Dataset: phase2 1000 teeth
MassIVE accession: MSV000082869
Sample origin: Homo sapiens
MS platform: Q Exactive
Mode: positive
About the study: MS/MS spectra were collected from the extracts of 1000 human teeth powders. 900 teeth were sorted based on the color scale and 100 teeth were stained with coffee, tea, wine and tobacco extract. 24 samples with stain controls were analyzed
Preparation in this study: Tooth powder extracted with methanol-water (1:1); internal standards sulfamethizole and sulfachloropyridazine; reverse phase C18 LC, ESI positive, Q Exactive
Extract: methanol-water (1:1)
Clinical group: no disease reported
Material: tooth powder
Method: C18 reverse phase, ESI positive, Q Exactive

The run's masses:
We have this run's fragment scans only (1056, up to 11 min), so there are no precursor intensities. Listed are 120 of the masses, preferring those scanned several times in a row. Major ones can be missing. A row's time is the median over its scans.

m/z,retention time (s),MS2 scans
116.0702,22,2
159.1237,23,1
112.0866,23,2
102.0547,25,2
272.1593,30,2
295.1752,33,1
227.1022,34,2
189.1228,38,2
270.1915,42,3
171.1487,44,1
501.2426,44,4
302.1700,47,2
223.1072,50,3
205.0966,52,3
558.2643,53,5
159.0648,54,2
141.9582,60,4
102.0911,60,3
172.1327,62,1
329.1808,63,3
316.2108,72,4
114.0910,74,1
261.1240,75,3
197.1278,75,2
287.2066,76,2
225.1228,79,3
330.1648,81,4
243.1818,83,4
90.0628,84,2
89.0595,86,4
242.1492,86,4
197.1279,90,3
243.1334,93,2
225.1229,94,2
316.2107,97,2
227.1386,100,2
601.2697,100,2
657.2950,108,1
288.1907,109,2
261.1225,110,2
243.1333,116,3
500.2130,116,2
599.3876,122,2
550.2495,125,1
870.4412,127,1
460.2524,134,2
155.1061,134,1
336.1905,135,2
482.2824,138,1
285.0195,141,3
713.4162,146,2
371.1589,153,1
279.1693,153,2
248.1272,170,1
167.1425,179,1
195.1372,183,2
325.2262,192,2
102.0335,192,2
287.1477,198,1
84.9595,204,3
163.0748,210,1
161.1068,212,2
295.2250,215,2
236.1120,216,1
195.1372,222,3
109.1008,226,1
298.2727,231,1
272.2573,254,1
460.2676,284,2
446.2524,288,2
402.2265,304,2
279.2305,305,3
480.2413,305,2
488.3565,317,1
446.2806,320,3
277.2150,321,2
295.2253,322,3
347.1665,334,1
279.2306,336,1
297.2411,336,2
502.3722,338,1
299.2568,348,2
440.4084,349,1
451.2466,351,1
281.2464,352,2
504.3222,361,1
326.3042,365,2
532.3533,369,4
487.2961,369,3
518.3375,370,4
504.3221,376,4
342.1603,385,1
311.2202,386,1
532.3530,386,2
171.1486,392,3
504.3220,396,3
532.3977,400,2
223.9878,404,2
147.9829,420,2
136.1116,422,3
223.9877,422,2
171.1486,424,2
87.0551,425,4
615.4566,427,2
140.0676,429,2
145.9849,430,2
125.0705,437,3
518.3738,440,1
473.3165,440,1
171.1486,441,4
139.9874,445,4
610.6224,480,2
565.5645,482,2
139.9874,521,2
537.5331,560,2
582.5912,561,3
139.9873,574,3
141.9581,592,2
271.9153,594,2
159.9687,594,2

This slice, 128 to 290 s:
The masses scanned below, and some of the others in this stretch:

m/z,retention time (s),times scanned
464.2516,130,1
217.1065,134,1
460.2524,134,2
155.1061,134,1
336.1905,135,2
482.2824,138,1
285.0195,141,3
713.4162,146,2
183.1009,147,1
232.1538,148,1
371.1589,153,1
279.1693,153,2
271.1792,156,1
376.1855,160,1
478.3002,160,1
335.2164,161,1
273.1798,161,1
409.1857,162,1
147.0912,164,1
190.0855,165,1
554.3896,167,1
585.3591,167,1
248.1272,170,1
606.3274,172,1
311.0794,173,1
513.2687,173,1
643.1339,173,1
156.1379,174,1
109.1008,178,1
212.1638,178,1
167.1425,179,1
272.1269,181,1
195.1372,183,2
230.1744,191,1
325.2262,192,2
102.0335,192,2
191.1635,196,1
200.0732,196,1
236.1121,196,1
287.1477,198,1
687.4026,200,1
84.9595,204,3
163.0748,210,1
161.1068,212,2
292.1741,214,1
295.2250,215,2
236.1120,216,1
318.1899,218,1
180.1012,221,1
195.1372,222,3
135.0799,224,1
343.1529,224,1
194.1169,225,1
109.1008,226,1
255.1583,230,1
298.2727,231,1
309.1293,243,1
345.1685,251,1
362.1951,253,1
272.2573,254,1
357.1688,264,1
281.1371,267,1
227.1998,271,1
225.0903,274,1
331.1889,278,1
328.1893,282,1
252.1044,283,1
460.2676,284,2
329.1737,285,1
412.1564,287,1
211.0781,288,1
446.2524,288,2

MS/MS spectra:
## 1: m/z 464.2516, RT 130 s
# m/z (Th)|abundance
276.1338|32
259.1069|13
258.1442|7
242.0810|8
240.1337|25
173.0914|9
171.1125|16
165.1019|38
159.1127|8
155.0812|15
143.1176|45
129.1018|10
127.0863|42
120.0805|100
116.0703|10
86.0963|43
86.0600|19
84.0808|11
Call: Tentative formulas, best first: C27H34N3O4+ 0.29. By mass alone: 173.0914 C7H13N2O3+, 171.1125 C8H15N2O2+, 165.1019 C9H13N2O+, 159.1127 C7H15N2O2+, 155.0812 C7H11N2O2+, 143.1176 C7H15N2O+, 129.1018 C6H13N2O+, 127.0863 C6H11N2O+, 120.0805 C8H10N+, 116.0703 C5H10NO2+, 86.0963 C5H12N+, 86.0600 C4H8NO+, 84.0808 C5H10N+. Often a marker: 120.0805 (phenylalanine immonium), 86.0963 (leucine or isoleucine immonium); isomers are possible.

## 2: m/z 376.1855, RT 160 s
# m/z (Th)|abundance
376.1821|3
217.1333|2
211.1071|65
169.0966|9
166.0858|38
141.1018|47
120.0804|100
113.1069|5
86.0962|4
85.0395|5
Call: Likely formula C19H25N3O5 ([M+H]+, ion C19H26N3O5+). Estimated probability 0.98. Likely class: Carboxylic acids and derivatives.
Peak formulas, by exact mass:
85.0395 = C3H5N2O+
86.0962 = C5H12N+
113.1069 = C6H13N2+
120.0804 = C8H10N+
141.1018 = C7H13N2O+
166.0858 = C9H12NO2+
169.0966 = C8H13N2O2+
211.1071 = C10H15N2O3+
376.1821 = C19H26N3O5+ (precursor)
Structure candidates for C19H25N3O5 [M+H]+, most likely first:
0.22 CC(C)CC1NC(=O)C(CC(=O)NC(Cc2ccccc2)C(=O)O)NC1=O (in silico)
0.78 something else

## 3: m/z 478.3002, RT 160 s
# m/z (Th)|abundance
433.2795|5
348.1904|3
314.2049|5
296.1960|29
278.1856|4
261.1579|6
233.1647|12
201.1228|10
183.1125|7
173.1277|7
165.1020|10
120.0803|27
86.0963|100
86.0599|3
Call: Likely formula C24H39N5O5 ([M+H]+, ion C24H40N5O5+). Estimated probability 0.94.
Peak formulas, by exact mass:
86.0963 = C5H12N+
120.0803 = C8H10N+
165.1020 = C9H13N2O+
173.1277 = C8H17N2O2+
183.1125 = C9H15N2O2+
201.1228 = C9H17N2O3+
233.1647 = C14H21N2O+
296.1960 = C15H26N3O3+
433.2795 = C23H37N4O4+

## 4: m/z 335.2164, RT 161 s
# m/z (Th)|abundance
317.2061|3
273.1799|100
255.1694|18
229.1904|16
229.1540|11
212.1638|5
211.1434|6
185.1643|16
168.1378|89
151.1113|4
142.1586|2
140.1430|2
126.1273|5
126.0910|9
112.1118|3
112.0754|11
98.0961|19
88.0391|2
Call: Likely formula C15H30N2O6 ([M+H]+, ion C15H31N2O6+). Estimated probability 1.00. Likely class: Carboxylic acids and derivatives.
Peak formulas, by exact mass:
98.0961 = C6H12N+
112.0754 = C6H10NO+
126.0910 = C7H12NO+
126.1273 = C8H16N+
168.1378 = C10H18NO+
185.1643 = C10H21N2O+
212.1638 = C12H22NO2+
229.1540 = C11H21N2O3+
229.1904 = C12H25N2O2+
255.1694 = C13H23N2O3+
273.1799 = C13H25N2O4+
Structure candidates for C15H30N2O6 [M+H]+, most likely first:
0.19 CC(CCNC(=O)OCCO)CC(C)(C)CNC(=O)OCCO
0.11 CC(CNC(=O)OCCO)CC(C)(C)CCNC(=O)OCCO
0.04 O=C(NCCCCCCCCCNC(=O)OCCO)OCCO (in silico)
0.66 something else

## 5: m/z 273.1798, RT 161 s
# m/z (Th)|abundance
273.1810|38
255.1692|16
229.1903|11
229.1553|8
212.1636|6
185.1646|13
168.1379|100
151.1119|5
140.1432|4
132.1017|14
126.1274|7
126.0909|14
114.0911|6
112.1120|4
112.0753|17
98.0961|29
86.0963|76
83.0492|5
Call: The ion is C13H25N2O4+. Estimated probability 1.00. Likely class: Carboxylic acids and derivatives.
Peak formulas, by exact mass:
83.0492 = C5H7O+
86.0963 = C5H12N+
98.0961 = C6H12N+
112.0753 = C6H10NO+
114.0911 = C6H12NO+
126.0909 = C7H12NO+
126.1274 = C8H16N+
132.1017 = C6H14NO2+
140.1432 = C9H18N+
151.1119 = C10H15O+
168.1379 = C10H18NO+
185.1646 = C10H21N2O+
212.1636 = C12H22NO2+
229.1903 = C12H25N2O2+
255.1692 = C13H23N2O3+
273.1810 = C13H25N2O4+ (precursor)

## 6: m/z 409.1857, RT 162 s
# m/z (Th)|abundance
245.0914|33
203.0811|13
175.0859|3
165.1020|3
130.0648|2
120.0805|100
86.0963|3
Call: Likely formula C22H24N4O4 ([M+H]+, ion C22H25N4O4+). Estimated probability 0.99. Likely class: Carboxylic acids and derivatives.
Peak formulas, by exact mass:
120.0805 = C8H10N+
203.0811 = C11H11N2O2+
245.0914 = C13H13N2O3+
Structure candidates for C22H24N4O4 [M+H]+, most likely first:
0.50 NC(=O)C(Cc1ccccc1)NC(=O)CC1NC(=O)C(Cc2ccccc2)NC1=O
0.50 something else

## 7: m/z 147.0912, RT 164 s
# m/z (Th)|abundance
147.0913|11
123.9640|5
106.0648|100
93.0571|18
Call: The ion is C9H11N2+. Estimated probability 1.00.
Peak formulas, by exact mass:
93.0571 = C6H7N+•
106.0648 = C7H8N+
147.0913 = C9H11N2+ (precursor)

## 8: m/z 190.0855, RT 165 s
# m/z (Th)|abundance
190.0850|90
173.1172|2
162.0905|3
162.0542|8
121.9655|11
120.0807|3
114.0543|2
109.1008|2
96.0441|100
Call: The ion is C11H12NO2+. Estimated probability 0.99.
Peak formulas, by exact mass:
96.0441 = C5H6NO+
162.0542 = C9H8NO2+
190.0850 = C11H12NO2+ (precursor)

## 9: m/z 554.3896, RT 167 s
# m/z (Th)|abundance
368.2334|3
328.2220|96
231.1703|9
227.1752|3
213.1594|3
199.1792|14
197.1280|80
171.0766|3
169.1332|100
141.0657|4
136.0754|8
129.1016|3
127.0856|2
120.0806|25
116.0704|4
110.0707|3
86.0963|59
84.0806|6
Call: Likely formula C28H51N5O6 ([M+H]+, ion C28H52N5O6+). Estimated probability 0.98. Likely class: Polypeptides.
Peak formulas, by exact mass:
84.0806 = C5H10N+
86.0963 = C5H12N+
116.0704 = C5H10NO2+
120.0806 = C8H10N+
136.0754 = C8H10NO+
169.1332 = C9H17N2O+
197.1280 = C10H17N2O2+
199.1792 = C11H23N2O+
231.1703 = C11H23N2O3+
328.2220 = C16H30N3O4+

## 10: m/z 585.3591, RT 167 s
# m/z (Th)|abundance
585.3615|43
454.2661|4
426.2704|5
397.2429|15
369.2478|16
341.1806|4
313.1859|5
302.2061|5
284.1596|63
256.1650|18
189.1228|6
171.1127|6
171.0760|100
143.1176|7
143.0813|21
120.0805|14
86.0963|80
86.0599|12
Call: Likely formula C27H48N6O8 ([M+H]+, ion C27H49N6O8+). Estimated probability 0.94.
Peak formulas, by exact mass:
86.0599 = C4H8NO+
86.0963 = C5H12N+
120.0805 = C8H10N+
143.0813 = C6H11N2O2+
143.1176 = C7H15N2O+
171.0760 = C7H11N2O3+
171.1127 = C8H15N2O2+
189.1228 = C8H17N2O3+
256.1650 = C12H22N3O3+
284.1596 = C13H22N3O4+
302.2061 = C14H28N3O4+
341.1806 = C15H25N4O5+
397.2429 = C19H33N4O5+
426.2704 = C20H36N5O5+
454.2661 = C21H36N5O6+
585.3615 = C27H49N6O8+ (precursor)

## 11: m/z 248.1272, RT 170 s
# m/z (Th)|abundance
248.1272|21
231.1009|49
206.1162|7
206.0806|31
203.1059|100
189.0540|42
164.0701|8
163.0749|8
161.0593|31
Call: The ion is C14H18NO3+. Estimated probability 1.00.
Peak formulas, by exact mass:
161.0593 = C10H9O2+
163.0749 = C10H11O2+
164.0701 = C9H10NO2+
189.0540 = C11H9O3+
203.1059 = C13H15O2+
206.0806 = C11H12NO3+
206.1162 = C12H16NO2+
231.1009 = C14H15O3+
248.1272 = C14H18NO3+ (precursor)

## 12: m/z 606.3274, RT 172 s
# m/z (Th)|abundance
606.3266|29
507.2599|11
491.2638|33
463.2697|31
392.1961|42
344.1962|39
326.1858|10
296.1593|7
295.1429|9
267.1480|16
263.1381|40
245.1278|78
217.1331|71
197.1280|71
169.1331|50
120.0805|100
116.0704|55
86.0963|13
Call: Likely formula C33H43N5O6 ([M+H]+, ion C33H44N5O6+). Estimated probability 1.00.
Peak formulas, by exact mass:
86.0963 = C5H12N+
116.0704 = C5H10NO2+
120.0805 = C8H10N+
169.1331 = C9H17N2O+
197.1280 = C10H17N2O2+
217.1331 = C13H17N2O+
245.1278 = C14H17N2O2+
263.1381 = C14H19N2O3+
267.1480 = C17H19N2O+
295.1429 = C18H19N2O2+
296.1593 = C14H22N3O4+
326.1858 = C19H24N3O2+
344.1962 = C19H26N3O3+
392.1961 = C23H26N3O3+
463.2697 = C27H35N4O3+
491.2638 = C28H35N4O4+
507.2599 = C28H35N4O5+
606.3266 = C33H44N5O6+ (precursor)
Structure candidates for C33H43N5O6 [M+H]+, most likely first:
0.22 CC(C)C(N)C(=O)N1CCCC1C(=O)NC(Cc1ccccc1)C(=O)NC(Cc1ccccc1)C(=O)N1CCCC1C(=O)O (in silico)
0.78 something else

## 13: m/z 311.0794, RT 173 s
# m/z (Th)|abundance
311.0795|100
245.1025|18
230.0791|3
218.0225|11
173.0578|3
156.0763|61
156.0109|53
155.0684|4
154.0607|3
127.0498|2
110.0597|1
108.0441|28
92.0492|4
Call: Level 2: Sulfadimethoxine | C12H14N4O4S | [M+H]+ | COc1cc(NS(=O)(=O)c2ccc(N)cc2)nc(OC)n1. Compound class: Benzene and substituted derivatives.
Peak formulas, by exact mass:
92.0492 = C6H6N+ from *c1ccc(N)cc1
108.0441 = C6H6NO+
110.0597 = C6H8NO+
127.0498 = C5H7N2O2+
154.0607 = C6H8N3O2+ from *Nc1cc(OC)nc(OC)n1
156.0109 = C6H6NO2S+ from *S(=O)(=O)c1ccc(N)cc1
156.0763 = C6H10N3O2+ from *Nc1cc(OC)nc(OC)n1
218.0225 = C6H8N3O4S+ from *S(=O)(=O)Nc1cc(OC)nc(OC)n1
245.1025 = C12H13N4O2+
311.0795 = C12H15N4O4S+ (precursor)

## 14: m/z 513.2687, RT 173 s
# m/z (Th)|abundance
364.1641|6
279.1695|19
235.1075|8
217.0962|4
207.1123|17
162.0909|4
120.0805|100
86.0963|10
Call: Likely formula C27H36N4O6 ([M+H]+, ion C27H37N4O6+). Estimated probability 0.99. Likely class: Polypeptides.
Peak formulas, by exact mass:
86.0963 = C5H12N+
120.0805 = C8H10N+
207.1123 = C11H15N2O2+
235.1075 = C12H15N2O3+
279.1695 = C15H23N2O3+
364.1641 = C21H22N3O3+
Structure candidates for C27H36N4O6 [M+H]+, most likely first:
0.07 CC(C)CC(NC(=O)C(Cc1ccccc1)NC(=O)C(CO)NC(=O)C(N)Cc1ccccc1)C(=O)O (in silico)
0.03 CCC(C)C(NC(=O)C(Cc1ccccc1)NC(=O)C(CO)NC(=O)C(N)Cc1ccccc1)C(=O)O (in silico)
0.90 something else

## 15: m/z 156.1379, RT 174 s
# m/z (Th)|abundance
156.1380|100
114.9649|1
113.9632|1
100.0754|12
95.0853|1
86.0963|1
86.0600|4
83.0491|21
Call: Likely formula C9H17NO ([M+H]+, ion C9H18NO+). Estimated probability 0.97.
Peak formulas, by exact mass:
83.0491 = C5H7O+
86.0600 = C4H8NO+
86.0963 = C5H12N+
95.0853 = C7H11+
100.0754 = C5H10NO+
156.1380 = C9H18NO+ (precursor)
Structure candidates for C9H17NO [M+H]+, most likely first:
0.34 3-methyl-N-(2-methylpropyl)but-2-enamide, CC(C)=CC(=O)NCC(C)C
0.13 N-pentylbut-2-enamide, CC=CC(=O)NCCCCC
0.53 something else

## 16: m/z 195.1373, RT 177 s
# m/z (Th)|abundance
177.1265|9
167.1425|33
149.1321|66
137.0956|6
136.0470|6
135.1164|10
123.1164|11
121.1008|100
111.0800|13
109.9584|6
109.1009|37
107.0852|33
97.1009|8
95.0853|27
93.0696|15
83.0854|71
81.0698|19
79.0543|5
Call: The ion is C12H19O2+. Estimated probability 1.00.
Peak formulas, by exact mass:
79.0543 = C6H7+
81.0698 = C6H9+
83.0854 = C6H11+
93.0696 = C7H9+
95.0853 = C7H11+
97.1009 = C7H13+
107.0852 = C8H11+
109.1009 = C8H13+
111.0800 = C7H11O+
121.1008 = C9H13+
123.1164 = C9H15+
135.1164 = C10H15+
137.0956 = C9H13O+
149.1321 = C11H17+
167.1425 = C11H19O+
177.1265 = C12H17O+

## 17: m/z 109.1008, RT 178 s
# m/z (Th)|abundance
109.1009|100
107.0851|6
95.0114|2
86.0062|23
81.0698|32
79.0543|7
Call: The ion is C8H13+. Estimated probability 1.00.
Peak formulas, by exact mass:
79.0543 = C6H7+
81.0698 = C6H9+
109.1009 = C8H13+ (precursor)

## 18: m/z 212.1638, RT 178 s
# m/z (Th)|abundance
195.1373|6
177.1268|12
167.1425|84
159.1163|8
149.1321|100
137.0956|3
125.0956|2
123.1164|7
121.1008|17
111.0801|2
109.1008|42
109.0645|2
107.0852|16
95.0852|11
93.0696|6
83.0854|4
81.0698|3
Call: The ion is C12H22NO2+. Estimated probability 1.00.
Peak formulas, by exact mass:
83.0854 = C6H11+
93.0696 = C7H9+
95.0852 = C7H11+
107.0852 = C8H11+
109.1008 = C8H13+
121.1008 = C9H13+
123.1164 = C9H15+
149.1321 = C11H17+
159.1163 = C12H15+
167.1425 = C11H19O+
177.1268 = C12H17O+
195.1373 = C12H19O2+

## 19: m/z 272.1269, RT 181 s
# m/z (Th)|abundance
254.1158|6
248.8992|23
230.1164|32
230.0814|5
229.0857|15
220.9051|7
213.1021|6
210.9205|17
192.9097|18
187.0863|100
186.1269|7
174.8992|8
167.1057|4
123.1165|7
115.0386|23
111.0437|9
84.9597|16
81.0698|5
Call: The ion is C16H18NO3+. A better scan would help confirm this.

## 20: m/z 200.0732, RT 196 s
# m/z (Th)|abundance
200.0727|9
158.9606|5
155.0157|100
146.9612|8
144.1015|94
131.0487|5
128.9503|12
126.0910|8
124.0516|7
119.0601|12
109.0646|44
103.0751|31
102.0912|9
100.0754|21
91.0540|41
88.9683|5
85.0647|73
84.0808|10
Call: Likely formula C9H13NO2S ([M+H]+, ion C9H14NO2S+). Estimated probability 0.93. Likely class: Benzene and substituted derivatives. A better scan would help confirm this.
Peak formulas, by exact mass:
84.0808 = C5H10N+
85.0647 = C5H9O+
88.9683 = C2HO2S+
91.0540 = C7H7+
100.0754 = C5H10NO+
102.0912 = C5H12NO+
103.0751 = C5H11O2+
109.0646 = C7H9O+
126.0910 = C7H12NO+
131.0487 = C9H7O+
155.0157 = C7H7O2S+
200.0727 = C9H14NO2S+ (precursor)
Structure candidates for C9H13NO2S [M+H]+, most likely first:
0.06 N-Ethyl-o-toluenesulfonamide, CCNS(=O)(=O)c1ccccc1C
0.05 N,N,2-trimethylbenzenesulfonamide, Cc1ccccc1S(=O)(=O)N(C)C
0.89 something else

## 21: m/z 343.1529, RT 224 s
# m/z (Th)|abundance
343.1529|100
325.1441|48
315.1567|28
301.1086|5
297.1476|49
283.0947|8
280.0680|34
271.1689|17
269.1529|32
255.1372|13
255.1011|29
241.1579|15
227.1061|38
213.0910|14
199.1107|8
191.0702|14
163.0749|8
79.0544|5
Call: Likely formula C20H22O5 ([M+H]+, ion C20H23O5+). Estimated probability 0.89.
Peak formulas, by exact mass:
79.0544 = C6H7+
163.0749 = C10H11O2+
191.0702 = C11H11O3+
199.1107 = C14H15O+
213.0910 = C14H13O2+
227.1061 = C15H15O2+
241.1579 = C17H21O+
255.1011 = C16H15O3+
255.1372 = C17H19O2+
269.1529 = C18H21O2+
271.1689 = C18H23O2+
283.0947 = C17H15O4+
297.1476 = C19H21O3+
343.1529 = C20H23O5+ (precursor)

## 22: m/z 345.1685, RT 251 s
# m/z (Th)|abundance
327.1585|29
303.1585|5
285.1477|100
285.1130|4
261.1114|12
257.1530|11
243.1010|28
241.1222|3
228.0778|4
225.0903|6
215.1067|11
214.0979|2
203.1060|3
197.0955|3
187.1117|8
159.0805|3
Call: The ion is C20H25O5+. Estimated probability 0.99.
Peak formulas, by exact mass:
187.1117 = C13H15O+
215.1067 = C14H15O2+
225.0903 = C15H13O2+
243.1010 = C15H15O3+
257.1530 = C17H21O2+
261.1114 = C15H17O4+
285.1477 = C18H21O3+
303.1585 = C18H23O4+
327.1585 = C20H23O4+

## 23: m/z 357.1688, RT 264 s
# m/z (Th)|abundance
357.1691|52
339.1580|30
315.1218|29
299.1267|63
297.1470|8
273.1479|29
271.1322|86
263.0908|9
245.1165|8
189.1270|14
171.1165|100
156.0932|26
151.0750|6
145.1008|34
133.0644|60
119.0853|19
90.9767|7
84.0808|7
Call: Best ion formula, uncertain: C21H25O5+. Estimated probability 0.69.
Peak formulas, by exact mass:
119.0853 = C9H11+
133.0644 = C9H9O+
145.1008 = C11H13+
151.0750 = C9H11O2+
156.0932 = C12H12+•
171.1165 = C13H15+
189.1270 = C13H17O+
245.1165 = C15H17O3+
263.0908 = C14H15O5+
271.1322 = C17H19O3+
273.1479 = C17H21O3+
297.1470 = C19H21O3+
299.1267 = C18H19O4+
315.1218 = C18H19O5+
339.1580 = C21H23O4+
357.1691 = C21H25O5+ (precursor)

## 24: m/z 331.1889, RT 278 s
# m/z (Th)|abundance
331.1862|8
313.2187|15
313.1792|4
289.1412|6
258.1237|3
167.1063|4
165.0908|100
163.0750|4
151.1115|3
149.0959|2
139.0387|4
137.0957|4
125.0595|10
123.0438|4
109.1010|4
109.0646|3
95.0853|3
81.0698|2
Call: The ion is C20H27O4+. Estimated probability 0.99.
Peak formulas, by exact mass:
123.0438 = C7H7O2+
125.0595 = C7H9O2+
165.0908 = C10H13O2+
167.1063 = C10H15O2+
331.1862 = C20H27O4+ (precursor)

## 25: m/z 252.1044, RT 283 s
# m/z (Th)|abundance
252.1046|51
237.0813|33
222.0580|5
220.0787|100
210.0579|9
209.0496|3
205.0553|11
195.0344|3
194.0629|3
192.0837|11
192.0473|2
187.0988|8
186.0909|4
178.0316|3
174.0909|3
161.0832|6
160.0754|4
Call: Likely formula C13H17NO2S ([M+H]+, ion C13H18NO2S+). Estimated probability 0.71.
Peak formulas, by exact mass:
192.0837 = C11H14NS+
205.0553 = C11H11NOS+•
210.0579 = C10H12NO2S+
220.0787 = C12H14NOS+
222.0580 = C11H12NO2S+
237.0813 = C12H15NO2S+•
252.1046 = C13H18NO2S+ (precursor)

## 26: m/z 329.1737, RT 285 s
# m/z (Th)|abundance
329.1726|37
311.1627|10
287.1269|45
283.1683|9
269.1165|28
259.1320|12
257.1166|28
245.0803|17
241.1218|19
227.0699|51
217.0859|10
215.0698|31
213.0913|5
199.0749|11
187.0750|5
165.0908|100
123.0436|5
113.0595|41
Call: The ion is C20H25O4+. Estimated probability 1.00.
Peak formulas, by exact mass:
113.0595 = C6H9O2+
123.0436 = C7H7O2+
165.0908 = C10H13O2+
187.0750 = C12H11O2+
199.0749 = C13H11O2+
213.0913 = C14H13O2+
215.0698 = C13H11O3+
217.0859 = C13H13O3+
227.0699 = C14H11O3+
241.1218 = C16H17O2+
245.0803 = C14H13O4+
257.1166 = C16H17O3+
259.1320 = C16H19O3+
269.1165 = C17H17O3+
283.1683 = C19H23O2+
287.1269 = C17H19O4+
311.1627 = C20H23O3+
329.1726 = C20H25O4+ (precursor)

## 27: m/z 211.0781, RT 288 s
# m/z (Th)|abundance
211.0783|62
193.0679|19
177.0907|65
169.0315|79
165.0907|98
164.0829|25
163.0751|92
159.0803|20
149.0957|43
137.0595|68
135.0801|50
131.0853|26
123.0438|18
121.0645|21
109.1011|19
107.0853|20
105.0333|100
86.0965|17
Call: The ion is best explained as C11H15O2S+.
Peak formulas, by exact mass:
105.0333 = C7H5O+
107.0853 = C8H11+
109.1011 = C8H13+
121.0645 = C8H9O+
123.0438 = C7H7O2+
131.0853 = C10H11+
135.0801 = C9H11O+
137.0595 = C8H9O2+
149.0957 = C10H13O+
159.0803 = C11H11O+
163.0751 = C10H11O2+
164.0829 = C10H12O2+•
165.0907 = C10H13O2+
169.0315 = C8H9O2S+
177.0907 = C11H13O2+
193.0679 = C11H13OS+
211.0783 = C11H15O2S+ (precursor)

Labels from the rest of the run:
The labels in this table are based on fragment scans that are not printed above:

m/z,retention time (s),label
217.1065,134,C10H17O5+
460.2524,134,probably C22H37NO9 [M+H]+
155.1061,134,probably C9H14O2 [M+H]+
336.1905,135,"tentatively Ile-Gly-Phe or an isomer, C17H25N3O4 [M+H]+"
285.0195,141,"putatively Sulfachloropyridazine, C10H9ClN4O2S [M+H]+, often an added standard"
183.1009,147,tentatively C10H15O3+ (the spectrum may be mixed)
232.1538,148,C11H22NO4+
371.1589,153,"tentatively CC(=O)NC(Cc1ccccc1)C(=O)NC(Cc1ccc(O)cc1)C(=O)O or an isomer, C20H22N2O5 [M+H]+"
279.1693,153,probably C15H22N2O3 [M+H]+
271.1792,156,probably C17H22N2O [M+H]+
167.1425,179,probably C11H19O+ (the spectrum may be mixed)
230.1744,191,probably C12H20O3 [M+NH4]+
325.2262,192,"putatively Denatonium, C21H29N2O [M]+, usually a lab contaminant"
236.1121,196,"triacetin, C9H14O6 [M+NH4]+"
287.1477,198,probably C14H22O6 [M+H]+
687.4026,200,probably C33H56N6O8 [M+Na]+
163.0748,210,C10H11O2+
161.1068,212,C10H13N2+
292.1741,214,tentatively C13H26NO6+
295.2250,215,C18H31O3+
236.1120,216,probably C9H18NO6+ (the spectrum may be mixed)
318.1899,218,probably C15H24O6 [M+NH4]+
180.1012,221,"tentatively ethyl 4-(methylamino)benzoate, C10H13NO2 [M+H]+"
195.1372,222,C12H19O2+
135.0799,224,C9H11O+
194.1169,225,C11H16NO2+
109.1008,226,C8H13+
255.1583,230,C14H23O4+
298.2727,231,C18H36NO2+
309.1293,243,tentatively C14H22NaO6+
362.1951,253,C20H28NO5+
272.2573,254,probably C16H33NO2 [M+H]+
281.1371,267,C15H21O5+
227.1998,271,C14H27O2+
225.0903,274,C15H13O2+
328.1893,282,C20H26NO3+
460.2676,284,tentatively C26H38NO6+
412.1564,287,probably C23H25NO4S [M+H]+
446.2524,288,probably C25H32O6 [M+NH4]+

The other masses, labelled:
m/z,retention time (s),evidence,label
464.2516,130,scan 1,not assigned
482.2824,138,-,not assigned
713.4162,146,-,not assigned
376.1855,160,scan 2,probably C19H25N3O5 [M+H]+
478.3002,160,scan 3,probably C24H39N5O5 [M+H]+
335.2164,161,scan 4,probably C15H30N2O6 [M+H]+
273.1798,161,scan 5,C13H25N2O4+
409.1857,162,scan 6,probably C22H24N4O4 [M+H]+
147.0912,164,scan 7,C9H11N2+
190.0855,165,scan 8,C11H12NO2+
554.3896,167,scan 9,probably C28H51N5O6 [M+H]+
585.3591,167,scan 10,probably C27H48N6O8 [M+H]+
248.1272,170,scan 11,C14H18NO3+
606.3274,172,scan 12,probably C33H43N5O6 [M+H]+
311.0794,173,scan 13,"putatively Sulfadimethoxine, C12H14N4O4S [M+H]+, often an added standard"
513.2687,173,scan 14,probably C27H36N4O6 [M+H]+
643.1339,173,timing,"probably [2M+Na]+ of the molecule that gives 311.0794 (putatively Sulfadimethoxine), often an added standard"
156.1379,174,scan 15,probably C9H17NO [M+H]+
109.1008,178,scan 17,C8H13+
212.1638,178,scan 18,C12H22NO2+
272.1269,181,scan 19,probably C16H18NO3+
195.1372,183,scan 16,C12H19O2+
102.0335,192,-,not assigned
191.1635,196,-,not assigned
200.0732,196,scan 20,probably C9H13NO2S [M+H]+
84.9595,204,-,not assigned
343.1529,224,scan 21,probably C20H22O5 [M+H]+
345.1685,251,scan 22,C20H25O5+
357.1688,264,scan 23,tentatively C21H25O5+
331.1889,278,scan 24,C20H27O4+
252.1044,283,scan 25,probably C13H17NO2S [M+H]+
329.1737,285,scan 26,C20H25O4+
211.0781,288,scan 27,C11H15O2S+

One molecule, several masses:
- At 173 s, 2 masses probably come from one molecule, putatively Sulfadimethoxine (C12H14N4O4S), often an added standard: 311.0794 [M+H]+ and 643.1339 [2M+Na]+.